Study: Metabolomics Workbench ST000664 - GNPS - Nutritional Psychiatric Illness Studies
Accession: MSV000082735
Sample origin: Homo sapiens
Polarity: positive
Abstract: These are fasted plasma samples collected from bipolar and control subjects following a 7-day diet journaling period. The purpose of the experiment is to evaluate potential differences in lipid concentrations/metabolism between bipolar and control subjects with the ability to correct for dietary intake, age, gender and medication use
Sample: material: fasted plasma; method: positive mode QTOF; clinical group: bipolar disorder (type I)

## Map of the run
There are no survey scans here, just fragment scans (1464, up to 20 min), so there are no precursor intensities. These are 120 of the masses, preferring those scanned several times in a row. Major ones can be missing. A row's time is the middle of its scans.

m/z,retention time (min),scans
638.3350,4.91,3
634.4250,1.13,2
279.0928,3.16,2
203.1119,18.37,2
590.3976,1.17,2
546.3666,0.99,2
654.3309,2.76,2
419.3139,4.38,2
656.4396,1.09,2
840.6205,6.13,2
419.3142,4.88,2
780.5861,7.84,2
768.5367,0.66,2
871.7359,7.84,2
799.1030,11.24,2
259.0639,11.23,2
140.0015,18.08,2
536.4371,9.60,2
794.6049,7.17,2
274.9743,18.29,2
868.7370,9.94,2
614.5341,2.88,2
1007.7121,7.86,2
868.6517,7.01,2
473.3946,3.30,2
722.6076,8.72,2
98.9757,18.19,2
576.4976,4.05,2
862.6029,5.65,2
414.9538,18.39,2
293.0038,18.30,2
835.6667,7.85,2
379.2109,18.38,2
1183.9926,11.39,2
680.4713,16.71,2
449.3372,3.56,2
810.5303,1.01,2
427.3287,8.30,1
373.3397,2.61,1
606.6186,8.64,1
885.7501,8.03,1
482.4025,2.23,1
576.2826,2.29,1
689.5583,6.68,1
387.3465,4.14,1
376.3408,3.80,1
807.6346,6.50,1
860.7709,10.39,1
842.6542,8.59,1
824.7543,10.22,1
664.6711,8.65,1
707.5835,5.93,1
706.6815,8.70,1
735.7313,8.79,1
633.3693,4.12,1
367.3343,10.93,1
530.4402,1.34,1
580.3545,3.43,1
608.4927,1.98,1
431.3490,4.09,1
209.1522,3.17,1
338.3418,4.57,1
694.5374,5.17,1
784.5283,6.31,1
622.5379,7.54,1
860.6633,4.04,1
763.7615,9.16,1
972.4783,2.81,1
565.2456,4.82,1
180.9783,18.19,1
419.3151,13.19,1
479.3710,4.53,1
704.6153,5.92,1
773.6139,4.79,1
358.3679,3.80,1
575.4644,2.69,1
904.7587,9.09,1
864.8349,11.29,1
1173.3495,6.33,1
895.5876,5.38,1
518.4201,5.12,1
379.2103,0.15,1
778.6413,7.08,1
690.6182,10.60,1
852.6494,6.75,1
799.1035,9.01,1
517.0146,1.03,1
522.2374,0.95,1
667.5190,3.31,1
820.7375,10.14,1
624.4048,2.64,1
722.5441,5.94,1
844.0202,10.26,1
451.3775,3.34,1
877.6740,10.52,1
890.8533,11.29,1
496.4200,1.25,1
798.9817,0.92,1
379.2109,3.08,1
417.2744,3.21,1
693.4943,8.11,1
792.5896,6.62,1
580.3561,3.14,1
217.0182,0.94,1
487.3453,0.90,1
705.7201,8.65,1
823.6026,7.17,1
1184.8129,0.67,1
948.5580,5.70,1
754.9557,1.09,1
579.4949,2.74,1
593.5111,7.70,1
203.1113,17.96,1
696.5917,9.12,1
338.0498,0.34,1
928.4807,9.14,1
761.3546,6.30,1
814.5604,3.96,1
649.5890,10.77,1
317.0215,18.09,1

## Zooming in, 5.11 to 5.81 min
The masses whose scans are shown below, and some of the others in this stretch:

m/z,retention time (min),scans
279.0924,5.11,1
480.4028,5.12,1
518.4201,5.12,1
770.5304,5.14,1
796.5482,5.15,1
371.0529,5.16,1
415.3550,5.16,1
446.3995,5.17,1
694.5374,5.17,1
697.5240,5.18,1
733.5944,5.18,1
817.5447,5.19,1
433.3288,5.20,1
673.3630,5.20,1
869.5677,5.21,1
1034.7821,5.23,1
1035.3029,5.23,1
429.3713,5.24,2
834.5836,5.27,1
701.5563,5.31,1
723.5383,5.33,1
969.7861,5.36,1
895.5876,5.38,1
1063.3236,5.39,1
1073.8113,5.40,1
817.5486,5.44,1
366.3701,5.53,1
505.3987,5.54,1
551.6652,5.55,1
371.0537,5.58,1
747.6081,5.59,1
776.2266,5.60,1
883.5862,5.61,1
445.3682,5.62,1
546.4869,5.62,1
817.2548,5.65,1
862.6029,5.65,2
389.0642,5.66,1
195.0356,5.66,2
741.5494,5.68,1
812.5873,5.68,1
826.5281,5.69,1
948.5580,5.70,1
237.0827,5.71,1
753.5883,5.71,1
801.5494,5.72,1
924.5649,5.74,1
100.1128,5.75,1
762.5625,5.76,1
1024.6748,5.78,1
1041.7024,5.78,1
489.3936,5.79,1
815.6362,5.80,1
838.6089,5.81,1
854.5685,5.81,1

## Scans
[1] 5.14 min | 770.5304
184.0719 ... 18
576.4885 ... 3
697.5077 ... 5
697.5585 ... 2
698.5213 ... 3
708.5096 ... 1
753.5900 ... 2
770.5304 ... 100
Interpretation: Ion formula probably C42H77NO9P+.

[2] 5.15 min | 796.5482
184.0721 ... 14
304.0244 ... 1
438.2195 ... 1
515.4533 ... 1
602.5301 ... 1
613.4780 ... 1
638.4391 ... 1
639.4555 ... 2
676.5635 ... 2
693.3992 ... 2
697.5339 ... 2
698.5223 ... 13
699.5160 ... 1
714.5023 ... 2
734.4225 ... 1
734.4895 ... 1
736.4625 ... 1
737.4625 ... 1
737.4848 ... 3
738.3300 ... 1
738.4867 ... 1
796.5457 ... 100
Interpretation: Ion formula probably C44H79NO9P+.

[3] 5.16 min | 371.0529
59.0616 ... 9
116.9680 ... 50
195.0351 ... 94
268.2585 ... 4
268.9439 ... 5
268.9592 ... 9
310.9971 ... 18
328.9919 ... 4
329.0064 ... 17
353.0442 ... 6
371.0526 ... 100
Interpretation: Likely metal adduct ion. A better scan would help confirm this.

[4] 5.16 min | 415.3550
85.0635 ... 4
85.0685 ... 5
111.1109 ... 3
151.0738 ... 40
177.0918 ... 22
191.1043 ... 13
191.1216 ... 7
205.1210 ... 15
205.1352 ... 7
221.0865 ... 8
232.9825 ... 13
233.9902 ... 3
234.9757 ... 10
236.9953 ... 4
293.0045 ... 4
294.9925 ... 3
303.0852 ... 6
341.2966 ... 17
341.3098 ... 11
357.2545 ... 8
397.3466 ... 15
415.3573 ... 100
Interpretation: Composition C28H47O2+; not identified further. A better scan would help confirm this.

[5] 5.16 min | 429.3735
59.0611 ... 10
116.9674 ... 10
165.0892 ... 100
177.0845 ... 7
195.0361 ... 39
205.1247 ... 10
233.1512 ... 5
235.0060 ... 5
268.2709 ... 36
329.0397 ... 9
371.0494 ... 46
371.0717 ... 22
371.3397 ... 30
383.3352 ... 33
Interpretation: Ion formula probably C29H49O2+. Another ion of the same compound would help confirm this. Much of the strong signal is not assigned to this ion.

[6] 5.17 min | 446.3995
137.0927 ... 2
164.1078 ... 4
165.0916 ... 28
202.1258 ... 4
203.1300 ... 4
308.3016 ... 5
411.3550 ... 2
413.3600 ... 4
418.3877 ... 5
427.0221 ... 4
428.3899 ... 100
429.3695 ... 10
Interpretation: Losses from the precursor: H2O to 428.3899. Ranked ion formulas (unconfirmed): C29H52NO2+, score 0.95. If right, neutral C29H51NO2, [M+H]+. Assuming C29H52NO2+: fragments: 428.3899 C29H50NO+, 165.0916 C10H13O2+, 164.1078 C10H14NO+. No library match.

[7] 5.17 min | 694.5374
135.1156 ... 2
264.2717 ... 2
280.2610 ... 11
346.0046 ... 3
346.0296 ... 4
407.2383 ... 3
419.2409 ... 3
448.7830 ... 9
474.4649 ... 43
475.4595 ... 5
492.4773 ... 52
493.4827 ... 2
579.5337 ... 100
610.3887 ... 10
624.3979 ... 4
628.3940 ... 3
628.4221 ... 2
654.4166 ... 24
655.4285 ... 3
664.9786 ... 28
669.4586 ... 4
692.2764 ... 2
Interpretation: Ion formula probably C37H77NO8P+. A better scan would help confirm this.

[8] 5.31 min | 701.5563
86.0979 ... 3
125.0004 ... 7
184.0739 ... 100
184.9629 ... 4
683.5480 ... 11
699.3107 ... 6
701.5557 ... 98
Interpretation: SM 34:2;O2, C39H77N2O6P, [M+H]+; sphingomyelin by its class-specific fragments.
Peaks:
125.0004 C2H6O4P+
184.0739 C5H15NO4P+
683.5480 C39H76N2O5P+
701.5557 C39H78N2O6P+ (precursor)

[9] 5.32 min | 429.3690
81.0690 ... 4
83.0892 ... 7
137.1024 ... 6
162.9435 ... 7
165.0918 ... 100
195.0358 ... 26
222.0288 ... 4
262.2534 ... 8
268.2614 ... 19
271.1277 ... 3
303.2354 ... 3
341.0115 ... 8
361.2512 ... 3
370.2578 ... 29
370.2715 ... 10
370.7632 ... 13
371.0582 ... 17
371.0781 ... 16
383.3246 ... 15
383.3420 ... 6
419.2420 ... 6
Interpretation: Ion formula probably C29H49O2+. A better scan would help confirm this.

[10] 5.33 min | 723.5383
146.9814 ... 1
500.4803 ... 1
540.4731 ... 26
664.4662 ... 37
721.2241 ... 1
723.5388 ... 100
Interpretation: Elutes with scan 8, and the two masses fit one molecule, C39H77N2O6P, as [M+H]+ there and [M+Na]+ here. A weak lead: SM 34:2;O2, C39H77N2O6P, [M+Na]+.
Peaks:
664.4662 C36H68NNaO6P+
723.5388 C39H77N2NaO6P+ (precursor)

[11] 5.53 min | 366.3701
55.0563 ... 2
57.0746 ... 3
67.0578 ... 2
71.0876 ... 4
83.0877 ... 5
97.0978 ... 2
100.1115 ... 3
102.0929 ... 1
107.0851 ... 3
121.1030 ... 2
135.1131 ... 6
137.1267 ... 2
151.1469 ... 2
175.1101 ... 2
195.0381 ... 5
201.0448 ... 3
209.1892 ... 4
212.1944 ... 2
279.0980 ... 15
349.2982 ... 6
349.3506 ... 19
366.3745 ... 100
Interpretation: Fragments with one fitting formula: 100.1115 C6H14N+. No confident formula. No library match.

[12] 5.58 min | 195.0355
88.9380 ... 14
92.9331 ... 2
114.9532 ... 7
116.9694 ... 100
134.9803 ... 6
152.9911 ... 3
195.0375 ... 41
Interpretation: Likely inorganic or metal-containing ion.

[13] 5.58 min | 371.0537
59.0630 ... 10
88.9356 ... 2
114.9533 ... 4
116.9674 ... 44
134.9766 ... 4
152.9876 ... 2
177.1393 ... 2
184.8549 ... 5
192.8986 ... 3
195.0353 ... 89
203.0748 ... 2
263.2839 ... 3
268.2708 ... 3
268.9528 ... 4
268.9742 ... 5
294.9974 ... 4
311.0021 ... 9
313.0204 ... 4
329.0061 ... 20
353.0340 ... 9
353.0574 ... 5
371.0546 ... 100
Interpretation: Likely metal adduct ion.

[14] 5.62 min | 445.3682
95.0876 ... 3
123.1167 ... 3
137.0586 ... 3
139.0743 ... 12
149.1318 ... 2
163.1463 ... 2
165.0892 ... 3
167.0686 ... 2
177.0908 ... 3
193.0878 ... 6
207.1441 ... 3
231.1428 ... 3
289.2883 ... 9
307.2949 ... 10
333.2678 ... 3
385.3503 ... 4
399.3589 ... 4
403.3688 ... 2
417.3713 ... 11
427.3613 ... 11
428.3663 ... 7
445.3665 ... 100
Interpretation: Ion formula probably C29H49O3+. A better scan would help confirm this.

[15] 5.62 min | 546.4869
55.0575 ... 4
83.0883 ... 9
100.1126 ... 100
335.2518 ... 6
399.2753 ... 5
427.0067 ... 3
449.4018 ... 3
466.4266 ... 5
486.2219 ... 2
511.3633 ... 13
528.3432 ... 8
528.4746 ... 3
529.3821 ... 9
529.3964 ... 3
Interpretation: Ranked ion formulas (unconfirmed): C35H64NO3+, score 0.60. If right, neutral C35H63NO3, [M+H]+. Assuming C35H64NO3+: assigned ions: 466.4266 C29H56NO3+, 100.1126 C6H14N+. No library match.

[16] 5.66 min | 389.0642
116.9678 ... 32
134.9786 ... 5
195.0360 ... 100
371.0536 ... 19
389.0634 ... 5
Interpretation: The ion at 195.0360 would be the monomer if this is a proton-bound dimer. Losses from the precursor: H2O to 371.0536. No confident formula. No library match.

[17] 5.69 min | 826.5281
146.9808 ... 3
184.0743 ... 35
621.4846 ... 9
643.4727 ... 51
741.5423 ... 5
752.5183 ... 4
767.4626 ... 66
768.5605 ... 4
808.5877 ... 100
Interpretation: Composition C46H78NNaO8P+; not identified further. Likely class: Glycerophospholipids.
Peaks:
767.4626 C43H69NaO8P+

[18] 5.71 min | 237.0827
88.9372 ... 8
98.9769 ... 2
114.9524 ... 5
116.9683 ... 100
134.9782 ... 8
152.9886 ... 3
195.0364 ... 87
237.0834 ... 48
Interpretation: Likely inorganic or metal-containing ion.

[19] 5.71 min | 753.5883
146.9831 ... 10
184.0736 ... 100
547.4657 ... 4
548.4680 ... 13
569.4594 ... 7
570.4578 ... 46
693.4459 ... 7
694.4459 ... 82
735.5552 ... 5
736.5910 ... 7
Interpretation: Ion C43H82N2O6P+, likely [M+H]+ of C43H81N2O6P; structure open.

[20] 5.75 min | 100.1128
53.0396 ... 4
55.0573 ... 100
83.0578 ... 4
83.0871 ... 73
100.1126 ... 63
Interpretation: Composition C6H14N+; not identified further.

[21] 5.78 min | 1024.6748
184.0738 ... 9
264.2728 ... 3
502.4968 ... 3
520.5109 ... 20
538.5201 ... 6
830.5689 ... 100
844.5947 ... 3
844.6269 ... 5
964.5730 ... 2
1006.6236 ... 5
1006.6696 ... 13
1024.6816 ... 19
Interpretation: Tentatively iGb3Cer d18:1/16:0, CCCCCCCCCCCCCC=CC(O)C(COC1OC(CO)C(OC2OC(CO)C(O)C(OC3OC(CO)C(O)C(O)C3O)C2O)C(O)C1O)NC(=O)CCCCCCCCCCCCCCC or a related isomer (C52H97NO18, [M+H]+). Likely class: Sphingolipids. A better scan would help confirm this.
Peaks:
830.5689 C44H80NO13+
844.6269 C50H86NO9+
1006.6696 C52H96NO17+
1024.6816 C52H98NO18+ (precursor)

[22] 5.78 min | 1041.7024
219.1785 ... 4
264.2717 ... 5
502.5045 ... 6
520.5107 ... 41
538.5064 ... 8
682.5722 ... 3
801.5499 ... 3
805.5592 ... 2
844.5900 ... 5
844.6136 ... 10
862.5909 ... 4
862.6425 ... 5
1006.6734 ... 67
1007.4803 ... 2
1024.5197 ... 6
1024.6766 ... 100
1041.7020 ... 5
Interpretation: Appears at about the same time as scan 21, and together they fit one molecule, C52H97NO18, as [M+H]+ there and [M+NH4]+ here. That would make the ion C52H101N2O18+.
Peaks:
844.6136 C46H86NO12+
862.6425 C50H88NO10+
1006.6734 C52H96NO17+
1024.6766 C52H98NO18+
1041.7020 C52H101N2O18+ (precursor)

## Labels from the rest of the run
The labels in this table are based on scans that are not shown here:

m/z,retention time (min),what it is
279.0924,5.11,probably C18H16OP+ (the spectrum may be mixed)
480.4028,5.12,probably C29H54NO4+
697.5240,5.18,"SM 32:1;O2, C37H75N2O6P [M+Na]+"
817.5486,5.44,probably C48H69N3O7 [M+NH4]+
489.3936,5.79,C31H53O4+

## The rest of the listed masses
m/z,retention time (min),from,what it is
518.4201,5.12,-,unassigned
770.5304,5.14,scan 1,tentatively C42H77NO9P+
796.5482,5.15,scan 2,tentatively C44H79NO9P+
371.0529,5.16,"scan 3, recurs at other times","probably a metal adduct ion (perhaps background, or a peak's tail)"
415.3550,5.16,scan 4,probably C28H47O2+
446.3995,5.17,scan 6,unassigned
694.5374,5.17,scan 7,tentatively C37H77NO8P+
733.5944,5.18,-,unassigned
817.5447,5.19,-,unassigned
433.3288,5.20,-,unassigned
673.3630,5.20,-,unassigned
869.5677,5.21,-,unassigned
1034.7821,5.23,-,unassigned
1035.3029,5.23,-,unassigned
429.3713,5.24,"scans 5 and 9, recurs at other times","tentatively C29H49O2+ (the spectrum may be mixed) (perhaps background, or a peak's tail)"
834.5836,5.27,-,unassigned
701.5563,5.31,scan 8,"SM 34:2;O2, C39H77N2O6P [M+H]+"
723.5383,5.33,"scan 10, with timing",probably [M+Na]+ of the molecule that gives 701.5563 (SM 34:2;O2)
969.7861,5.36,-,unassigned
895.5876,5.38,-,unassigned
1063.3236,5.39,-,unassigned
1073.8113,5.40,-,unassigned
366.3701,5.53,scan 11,unassigned
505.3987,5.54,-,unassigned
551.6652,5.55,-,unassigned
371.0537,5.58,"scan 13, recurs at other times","probably a metal adduct ion (perhaps background, or a peak's tail)"
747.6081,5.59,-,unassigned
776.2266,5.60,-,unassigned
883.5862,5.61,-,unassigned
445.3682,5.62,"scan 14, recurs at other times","tentatively C29H49O3+ (perhaps background, or a peak's tail)"
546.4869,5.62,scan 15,unassigned
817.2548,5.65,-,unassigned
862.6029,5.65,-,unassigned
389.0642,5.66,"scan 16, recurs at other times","unassigned (perhaps background, or a peak's tail)"
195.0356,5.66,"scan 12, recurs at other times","probably an inorganic or metal-containing ion (perhaps background, or a peak's tail)"
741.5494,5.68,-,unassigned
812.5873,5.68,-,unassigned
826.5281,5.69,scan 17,C46H78NNaO8P+
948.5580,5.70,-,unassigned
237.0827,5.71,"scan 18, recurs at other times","probably an inorganic or metal-containing ion (perhaps background, or a peak's tail)"
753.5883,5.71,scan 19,probably C43H81N2O6P [M+H]+
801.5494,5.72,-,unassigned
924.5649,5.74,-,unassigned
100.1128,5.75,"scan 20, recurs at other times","probably C6H14N+ (perhaps background, or a peak's tail)"
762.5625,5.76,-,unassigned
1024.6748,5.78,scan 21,"tentatively iGb3Cer d18:1/16:0 or an isomer, C52H97NO18 [M+H]+"
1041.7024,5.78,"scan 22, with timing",probably [M+NH4]+ of the molecule that gives 1024.6748 (tentatively iGb3Cer d18:1/16:0 or an isomer)
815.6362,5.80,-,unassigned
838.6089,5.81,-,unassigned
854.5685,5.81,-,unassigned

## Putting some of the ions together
- At 5.31 min, 2 masses probably come from one molecule, SM 34:2;O2 (C39H77N2O6P): 701.5563 [M+H]+ and 723.5383 [M+Na]+.
- At 5.78 min, 2 masses probably come from one molecule, tentatively iGb3Cer d18:1/16:0 or an isomer (C52H97NO18): 1024.6748 [M+H]+ and 1041.7024 [M+NH4]+.